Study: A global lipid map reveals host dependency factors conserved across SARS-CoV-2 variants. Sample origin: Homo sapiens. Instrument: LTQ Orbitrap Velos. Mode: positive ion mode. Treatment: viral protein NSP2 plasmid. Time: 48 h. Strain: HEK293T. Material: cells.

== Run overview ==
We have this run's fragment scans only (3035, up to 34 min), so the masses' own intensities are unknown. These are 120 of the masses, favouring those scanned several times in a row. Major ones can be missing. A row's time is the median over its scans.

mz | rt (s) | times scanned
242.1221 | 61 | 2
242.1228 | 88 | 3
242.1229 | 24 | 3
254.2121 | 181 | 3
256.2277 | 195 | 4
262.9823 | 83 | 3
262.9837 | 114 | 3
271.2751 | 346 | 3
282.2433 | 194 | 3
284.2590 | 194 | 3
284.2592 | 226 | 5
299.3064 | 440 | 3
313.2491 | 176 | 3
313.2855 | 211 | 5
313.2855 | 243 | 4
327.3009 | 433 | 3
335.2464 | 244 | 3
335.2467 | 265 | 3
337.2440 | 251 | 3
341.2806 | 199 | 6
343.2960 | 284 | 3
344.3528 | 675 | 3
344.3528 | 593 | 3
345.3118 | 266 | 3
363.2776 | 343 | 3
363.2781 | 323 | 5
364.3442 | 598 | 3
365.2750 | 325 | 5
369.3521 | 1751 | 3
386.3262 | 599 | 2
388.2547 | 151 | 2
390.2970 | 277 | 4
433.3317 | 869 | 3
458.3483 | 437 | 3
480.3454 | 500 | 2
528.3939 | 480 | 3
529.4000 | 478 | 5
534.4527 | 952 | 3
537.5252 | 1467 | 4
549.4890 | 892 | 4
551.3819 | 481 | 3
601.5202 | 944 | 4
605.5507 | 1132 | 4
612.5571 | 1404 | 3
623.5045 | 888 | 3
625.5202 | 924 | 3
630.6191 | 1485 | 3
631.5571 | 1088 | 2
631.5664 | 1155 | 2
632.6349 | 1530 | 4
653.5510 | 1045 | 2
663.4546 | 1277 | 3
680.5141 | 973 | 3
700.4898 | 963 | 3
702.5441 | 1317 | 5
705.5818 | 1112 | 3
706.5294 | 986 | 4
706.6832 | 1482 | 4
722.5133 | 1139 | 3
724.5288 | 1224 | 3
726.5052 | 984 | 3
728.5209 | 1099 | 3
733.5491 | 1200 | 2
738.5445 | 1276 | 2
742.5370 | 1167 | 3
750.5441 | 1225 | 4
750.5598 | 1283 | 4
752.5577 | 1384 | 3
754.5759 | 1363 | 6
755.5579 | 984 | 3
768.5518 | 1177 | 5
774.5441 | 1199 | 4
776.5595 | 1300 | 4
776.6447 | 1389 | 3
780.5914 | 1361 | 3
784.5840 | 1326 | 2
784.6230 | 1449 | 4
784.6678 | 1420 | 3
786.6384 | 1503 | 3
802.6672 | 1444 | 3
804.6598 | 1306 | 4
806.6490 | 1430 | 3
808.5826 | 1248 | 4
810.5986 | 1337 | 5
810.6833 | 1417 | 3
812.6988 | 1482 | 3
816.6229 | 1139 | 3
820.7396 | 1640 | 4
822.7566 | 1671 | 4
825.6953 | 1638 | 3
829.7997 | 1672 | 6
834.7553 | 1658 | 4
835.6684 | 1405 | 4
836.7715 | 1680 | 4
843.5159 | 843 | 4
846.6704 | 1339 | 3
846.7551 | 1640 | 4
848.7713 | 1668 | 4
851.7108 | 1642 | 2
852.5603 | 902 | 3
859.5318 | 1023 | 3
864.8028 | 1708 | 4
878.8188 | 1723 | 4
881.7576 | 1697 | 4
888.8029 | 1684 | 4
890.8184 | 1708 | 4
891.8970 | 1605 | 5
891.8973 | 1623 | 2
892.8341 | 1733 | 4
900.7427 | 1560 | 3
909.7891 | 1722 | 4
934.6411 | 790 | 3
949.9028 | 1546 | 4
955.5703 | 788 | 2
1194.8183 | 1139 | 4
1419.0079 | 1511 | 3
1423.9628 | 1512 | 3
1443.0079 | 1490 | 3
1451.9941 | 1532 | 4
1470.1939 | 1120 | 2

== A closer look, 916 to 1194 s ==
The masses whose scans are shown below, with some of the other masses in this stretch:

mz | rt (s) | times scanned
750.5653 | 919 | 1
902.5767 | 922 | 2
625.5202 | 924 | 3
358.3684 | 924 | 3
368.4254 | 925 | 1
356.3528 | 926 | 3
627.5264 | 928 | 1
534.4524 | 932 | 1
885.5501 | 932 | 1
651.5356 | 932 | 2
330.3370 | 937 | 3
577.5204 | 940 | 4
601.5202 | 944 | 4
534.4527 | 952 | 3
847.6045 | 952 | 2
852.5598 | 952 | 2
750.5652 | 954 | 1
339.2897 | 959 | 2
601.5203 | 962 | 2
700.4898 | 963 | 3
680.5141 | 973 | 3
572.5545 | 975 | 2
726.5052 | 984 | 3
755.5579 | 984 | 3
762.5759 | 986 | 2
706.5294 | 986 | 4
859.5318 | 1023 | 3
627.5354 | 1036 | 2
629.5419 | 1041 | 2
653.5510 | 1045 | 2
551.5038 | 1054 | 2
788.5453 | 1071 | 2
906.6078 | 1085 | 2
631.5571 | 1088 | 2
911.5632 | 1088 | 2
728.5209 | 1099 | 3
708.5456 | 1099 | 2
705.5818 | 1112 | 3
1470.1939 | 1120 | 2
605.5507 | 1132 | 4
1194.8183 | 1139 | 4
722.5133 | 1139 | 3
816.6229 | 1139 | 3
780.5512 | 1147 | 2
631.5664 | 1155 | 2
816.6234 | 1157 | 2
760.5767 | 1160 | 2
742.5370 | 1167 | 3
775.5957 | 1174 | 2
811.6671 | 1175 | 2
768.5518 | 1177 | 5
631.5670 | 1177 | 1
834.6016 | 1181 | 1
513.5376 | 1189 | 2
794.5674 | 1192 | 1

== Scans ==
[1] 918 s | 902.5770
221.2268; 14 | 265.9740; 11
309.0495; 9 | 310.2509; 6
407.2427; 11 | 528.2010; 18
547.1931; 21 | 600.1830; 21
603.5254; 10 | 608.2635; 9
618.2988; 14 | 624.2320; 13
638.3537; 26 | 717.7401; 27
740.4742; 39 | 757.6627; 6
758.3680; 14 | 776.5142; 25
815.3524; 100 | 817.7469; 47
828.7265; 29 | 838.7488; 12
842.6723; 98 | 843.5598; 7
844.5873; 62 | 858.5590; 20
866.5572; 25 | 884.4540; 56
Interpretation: Ion formula probably C47H85NO13P+. Some main peaks are unassigned, so the spectrum may be mixed.

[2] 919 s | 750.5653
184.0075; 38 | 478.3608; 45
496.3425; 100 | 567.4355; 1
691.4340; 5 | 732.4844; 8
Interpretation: Ion formula probably C40H81NO9P+. This scan alone may not settle the call.

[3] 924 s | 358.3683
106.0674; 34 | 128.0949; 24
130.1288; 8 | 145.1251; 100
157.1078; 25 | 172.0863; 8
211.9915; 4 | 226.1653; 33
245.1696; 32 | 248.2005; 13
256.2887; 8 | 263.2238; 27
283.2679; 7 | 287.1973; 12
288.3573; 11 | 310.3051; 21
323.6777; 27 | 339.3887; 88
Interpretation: Ion formula probably C22H48NO2+.

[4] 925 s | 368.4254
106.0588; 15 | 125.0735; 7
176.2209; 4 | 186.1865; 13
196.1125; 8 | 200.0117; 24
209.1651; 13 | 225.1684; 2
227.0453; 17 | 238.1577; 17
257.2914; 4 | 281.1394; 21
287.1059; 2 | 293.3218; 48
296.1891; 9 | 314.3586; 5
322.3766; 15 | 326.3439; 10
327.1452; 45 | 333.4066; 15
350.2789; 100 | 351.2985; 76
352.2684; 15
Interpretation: Ion formula probably C25H54N+. Some main peaks are unassigned, so the spectrum may be mixed.

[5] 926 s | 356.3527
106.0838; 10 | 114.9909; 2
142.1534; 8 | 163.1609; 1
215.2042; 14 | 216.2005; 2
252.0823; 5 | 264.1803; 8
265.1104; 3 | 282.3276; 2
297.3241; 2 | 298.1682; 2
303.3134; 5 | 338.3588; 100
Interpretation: Composition C22H46NO2+; not identified further. Some main peaks are unassigned, so the spectrum may be mixed.

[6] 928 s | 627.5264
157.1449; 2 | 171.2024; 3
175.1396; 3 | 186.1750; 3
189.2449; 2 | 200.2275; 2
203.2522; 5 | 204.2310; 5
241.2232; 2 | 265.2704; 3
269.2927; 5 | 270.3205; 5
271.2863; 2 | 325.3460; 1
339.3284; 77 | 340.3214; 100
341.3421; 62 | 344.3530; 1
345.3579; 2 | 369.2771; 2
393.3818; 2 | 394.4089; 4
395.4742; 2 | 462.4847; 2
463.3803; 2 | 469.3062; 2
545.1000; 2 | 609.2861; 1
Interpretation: Ion formula probably C41H69O4+. The selected precursor is its M+2 isotope peak.

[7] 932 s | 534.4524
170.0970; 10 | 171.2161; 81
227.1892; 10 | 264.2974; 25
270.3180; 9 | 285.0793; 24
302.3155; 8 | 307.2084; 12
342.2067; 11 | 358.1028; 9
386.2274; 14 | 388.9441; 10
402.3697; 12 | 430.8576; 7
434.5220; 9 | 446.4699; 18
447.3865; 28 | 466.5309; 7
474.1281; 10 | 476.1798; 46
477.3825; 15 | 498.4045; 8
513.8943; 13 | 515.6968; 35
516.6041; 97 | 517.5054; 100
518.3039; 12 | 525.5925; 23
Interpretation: Ion formula probably C33H60NO4+. This scan alone may not settle the call. Some main peaks are unassigned, so the spectrum may be mixed.

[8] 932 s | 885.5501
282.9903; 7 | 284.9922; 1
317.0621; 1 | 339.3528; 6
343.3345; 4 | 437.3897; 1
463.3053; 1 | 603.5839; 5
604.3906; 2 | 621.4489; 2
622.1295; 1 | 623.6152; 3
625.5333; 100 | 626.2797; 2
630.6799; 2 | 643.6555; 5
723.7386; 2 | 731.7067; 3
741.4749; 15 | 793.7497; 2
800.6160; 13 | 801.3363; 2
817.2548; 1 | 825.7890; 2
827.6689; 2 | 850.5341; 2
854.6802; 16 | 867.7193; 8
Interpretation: Tentatively the lipid PI 38:5 (C47H81O13P, [M+H]+). This scan alone may not settle the call.

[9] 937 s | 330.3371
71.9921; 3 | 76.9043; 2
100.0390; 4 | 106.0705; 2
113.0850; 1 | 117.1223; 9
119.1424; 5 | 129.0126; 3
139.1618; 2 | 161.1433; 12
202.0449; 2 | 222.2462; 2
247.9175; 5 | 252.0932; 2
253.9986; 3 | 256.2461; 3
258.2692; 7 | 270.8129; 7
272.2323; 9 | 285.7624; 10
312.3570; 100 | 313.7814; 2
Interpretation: Ion formula probably C20H44NO2+. Some main peaks are unassigned, so the spectrum may be mixed.

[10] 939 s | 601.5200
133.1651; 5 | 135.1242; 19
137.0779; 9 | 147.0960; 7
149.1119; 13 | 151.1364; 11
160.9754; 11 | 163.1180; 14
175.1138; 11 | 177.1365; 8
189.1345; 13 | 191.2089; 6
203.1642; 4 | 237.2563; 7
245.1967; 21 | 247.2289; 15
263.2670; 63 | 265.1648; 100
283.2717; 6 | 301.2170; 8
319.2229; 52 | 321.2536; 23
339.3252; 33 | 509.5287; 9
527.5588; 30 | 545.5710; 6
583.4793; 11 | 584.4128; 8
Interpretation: Ion formula probably C39H69O4+. This scan alone may not settle the call. Some main peaks are unassigned, so the spectrum may be mixed.

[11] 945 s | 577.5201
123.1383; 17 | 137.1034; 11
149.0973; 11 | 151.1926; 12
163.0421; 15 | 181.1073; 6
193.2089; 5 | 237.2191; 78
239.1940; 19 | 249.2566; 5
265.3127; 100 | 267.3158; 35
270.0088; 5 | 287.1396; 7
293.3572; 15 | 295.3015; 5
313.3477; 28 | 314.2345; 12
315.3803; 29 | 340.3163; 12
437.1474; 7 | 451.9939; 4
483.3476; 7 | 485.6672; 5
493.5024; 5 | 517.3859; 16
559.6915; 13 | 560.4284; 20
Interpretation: Ion formula probably C37H69O4+. Some main peaks are unassigned, so the spectrum may be mixed.

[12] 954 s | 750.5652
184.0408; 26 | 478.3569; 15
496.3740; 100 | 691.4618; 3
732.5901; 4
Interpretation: Ion formula probably C40H81NO9P+. This scan alone may not settle the call.

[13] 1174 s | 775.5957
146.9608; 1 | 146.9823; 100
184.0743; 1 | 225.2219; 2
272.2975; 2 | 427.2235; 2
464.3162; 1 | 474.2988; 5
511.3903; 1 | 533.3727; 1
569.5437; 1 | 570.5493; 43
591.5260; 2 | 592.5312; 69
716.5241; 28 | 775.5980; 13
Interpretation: Ion formula probably C42H84N2O8P+. This scan alone may not settle the call.
Peak assignments:
775.5980: C42H84N2O8P+ precursor
716.5241: C39H75NO8P+ (loss of C3H9N)
592.5312: C37H70NO4+
474.2988: C24H45NO6P+

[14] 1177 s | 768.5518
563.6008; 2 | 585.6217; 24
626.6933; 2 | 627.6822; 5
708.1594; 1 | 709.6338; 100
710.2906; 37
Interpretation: Ion formula probably C41H80NNaO8P+. This scan alone may not settle the call. Some main peaks are unassigned, so the spectrum may be mixed.

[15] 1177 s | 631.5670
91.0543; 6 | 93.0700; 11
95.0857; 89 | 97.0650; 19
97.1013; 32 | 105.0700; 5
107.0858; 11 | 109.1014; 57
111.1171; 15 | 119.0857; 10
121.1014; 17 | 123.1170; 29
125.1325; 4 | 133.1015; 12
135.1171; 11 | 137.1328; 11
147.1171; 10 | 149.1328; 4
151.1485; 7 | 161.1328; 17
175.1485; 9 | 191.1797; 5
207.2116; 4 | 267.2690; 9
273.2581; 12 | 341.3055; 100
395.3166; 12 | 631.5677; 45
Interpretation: Ion C41H75O4+, likely [M+H-H2O]+ of C41H76O5; structure open. Likely class: Glycerolipids.
Peak assignments:
631.5677: C41H75O4+ precursor
395.3166: C24H43O4+
341.3055: C21H41O3+
273.2581: C20H33+
267.2690: C18H35O+
207.2116: C15H27+
191.1797: C14H23+
175.1485: C13H19+
161.1328: C12H17+
151.1485: C11H19+
149.1328: C11H17+
147.1171: C11H15+
137.1328: C10H17+
135.1171: C10H15+
133.1015: C10H13+
125.1325: C9H17+
123.1170: C9H15+
121.1014: C9H13+
119.0857: C9H11+
111.1171: C8H15+
109.1014: C8H13+
107.0858: C8H11+
105.0700: C8H9+
97.1013: C7H13+
97.0650: C6H9O+
95.0857: C7H11+
93.0700: C7H9+
91.0543: C7H7+

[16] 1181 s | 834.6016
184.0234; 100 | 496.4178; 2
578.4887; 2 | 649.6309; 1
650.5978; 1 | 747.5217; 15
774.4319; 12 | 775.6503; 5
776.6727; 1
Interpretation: Ion C48H85NO8P+, likely [M+H]+ of C48H84NO8P; structure open. This scan alone may not settle the call.
Peak assignments:
747.5217: C43H74NO7P+•
184.0234: C7H6NO5+

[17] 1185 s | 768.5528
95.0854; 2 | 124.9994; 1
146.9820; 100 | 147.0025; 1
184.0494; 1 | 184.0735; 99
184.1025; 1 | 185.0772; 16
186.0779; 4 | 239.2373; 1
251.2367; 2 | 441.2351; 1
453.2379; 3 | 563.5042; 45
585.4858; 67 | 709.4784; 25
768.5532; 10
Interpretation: Ion formula probably C41H80NNaO8P+.
Peak assignments:
768.5532: C41H80NNaO8P+ precursor
709.4784: C38H71NaO8P+ (loss of C3H9N)
585.4858: C36H66NaO4+
563.5042: C36H67O4+
146.9820: C2H5NaO4P+

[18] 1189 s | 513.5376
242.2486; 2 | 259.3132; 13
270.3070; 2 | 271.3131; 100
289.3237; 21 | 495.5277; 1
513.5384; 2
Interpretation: Likely inorganic or metal-containing ion. This scan alone may not settle the call.

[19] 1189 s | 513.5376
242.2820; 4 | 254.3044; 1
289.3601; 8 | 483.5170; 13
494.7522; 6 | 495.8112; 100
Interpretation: Likely inorganic or metal-containing ion. This scan alone may not settle the call.

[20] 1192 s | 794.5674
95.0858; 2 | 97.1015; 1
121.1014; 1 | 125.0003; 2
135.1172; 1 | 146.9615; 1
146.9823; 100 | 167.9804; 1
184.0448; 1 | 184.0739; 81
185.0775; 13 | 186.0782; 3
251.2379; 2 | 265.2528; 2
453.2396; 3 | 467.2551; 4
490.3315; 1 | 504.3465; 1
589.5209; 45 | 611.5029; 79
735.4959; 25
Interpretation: Ion formula probably C43H82NNaO8P+. Likely class: Glycerophospholipids.
Peak assignments:
735.4959: C40H73NaO8P+ (loss of C3H9N)
589.5209: C38H69O4+
467.2551: C23H41NaO6P+
146.9823: C2H5NaO4P+

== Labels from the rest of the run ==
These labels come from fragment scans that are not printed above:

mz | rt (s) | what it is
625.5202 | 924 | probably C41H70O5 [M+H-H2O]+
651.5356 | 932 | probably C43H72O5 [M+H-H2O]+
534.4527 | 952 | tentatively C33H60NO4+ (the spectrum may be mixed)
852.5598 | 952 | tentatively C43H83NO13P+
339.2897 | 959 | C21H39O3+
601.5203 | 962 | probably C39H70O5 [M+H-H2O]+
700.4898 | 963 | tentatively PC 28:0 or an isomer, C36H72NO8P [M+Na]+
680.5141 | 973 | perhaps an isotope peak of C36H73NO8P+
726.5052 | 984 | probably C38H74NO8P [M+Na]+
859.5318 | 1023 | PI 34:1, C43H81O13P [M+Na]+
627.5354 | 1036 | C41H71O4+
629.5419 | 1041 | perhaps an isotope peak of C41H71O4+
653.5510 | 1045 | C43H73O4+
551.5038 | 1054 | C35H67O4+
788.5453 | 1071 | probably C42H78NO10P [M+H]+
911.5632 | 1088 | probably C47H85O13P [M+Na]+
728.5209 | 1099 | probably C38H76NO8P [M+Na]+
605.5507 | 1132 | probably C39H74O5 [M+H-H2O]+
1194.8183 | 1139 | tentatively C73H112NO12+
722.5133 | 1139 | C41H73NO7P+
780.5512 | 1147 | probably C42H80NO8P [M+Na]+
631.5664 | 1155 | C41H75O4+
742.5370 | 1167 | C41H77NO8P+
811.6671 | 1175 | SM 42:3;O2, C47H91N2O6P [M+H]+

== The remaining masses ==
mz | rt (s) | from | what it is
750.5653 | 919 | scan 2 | tentatively C40H81NO9P+
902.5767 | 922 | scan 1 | tentatively C47H85NO13P+ (the spectrum may be mixed)
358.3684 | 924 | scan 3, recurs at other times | tentatively C22H48NO2+ (perhaps background, or a peak's tail)
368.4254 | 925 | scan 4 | tentatively C25H54N+ (the spectrum may be mixed)
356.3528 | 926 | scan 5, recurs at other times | probably C22H46NO2+ (the spectrum may be mixed) (perhaps background, or a peak's tail)
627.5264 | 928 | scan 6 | perhaps an isotope peak of C41H69O4+
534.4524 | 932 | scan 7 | tentatively C33H60NO4+ (the spectrum may be mixed)
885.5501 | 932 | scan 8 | tentatively PI 38:5, C47H81O13P [M+H]+
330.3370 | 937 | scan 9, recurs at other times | tentatively C20H44NO2+ (the spectrum may be mixed) (perhaps background, or a peak's tail)
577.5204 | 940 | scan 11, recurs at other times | tentatively C37H69O4+ (the spectrum may be mixed) (perhaps background, or a peak's tail)
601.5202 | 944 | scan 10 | tentatively C39H69O4+ (the spectrum may be mixed)
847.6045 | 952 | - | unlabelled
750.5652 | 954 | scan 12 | tentatively C40H81NO9P+
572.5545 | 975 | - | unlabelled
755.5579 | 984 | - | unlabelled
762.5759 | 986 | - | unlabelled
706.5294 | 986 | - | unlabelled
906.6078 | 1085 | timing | probably [M+NH4]+ of the molecule that gives 911.5632 (C47H85O13P)
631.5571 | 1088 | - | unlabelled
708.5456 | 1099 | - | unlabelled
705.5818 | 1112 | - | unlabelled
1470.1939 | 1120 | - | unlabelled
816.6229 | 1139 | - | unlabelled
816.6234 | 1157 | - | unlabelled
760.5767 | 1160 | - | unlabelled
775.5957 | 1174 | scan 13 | tentatively C42H84N2O8P+
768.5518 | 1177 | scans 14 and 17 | tentatively C41H80NNaO8P+ (the spectrum may be mixed)
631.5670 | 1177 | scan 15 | probably C41H76O5 [M+H-H2O]+
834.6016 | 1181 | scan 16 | probably C48H84NO8P [M+H]+
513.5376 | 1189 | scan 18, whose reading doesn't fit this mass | unlabelled
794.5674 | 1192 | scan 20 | tentatively C43H82NNaO8P+

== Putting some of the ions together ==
- At 1088 s, 2 masses probably come from one molecule, C47H85O13P: 911.5632 [M+Na]+ and 906.6078 [M+NH4]+.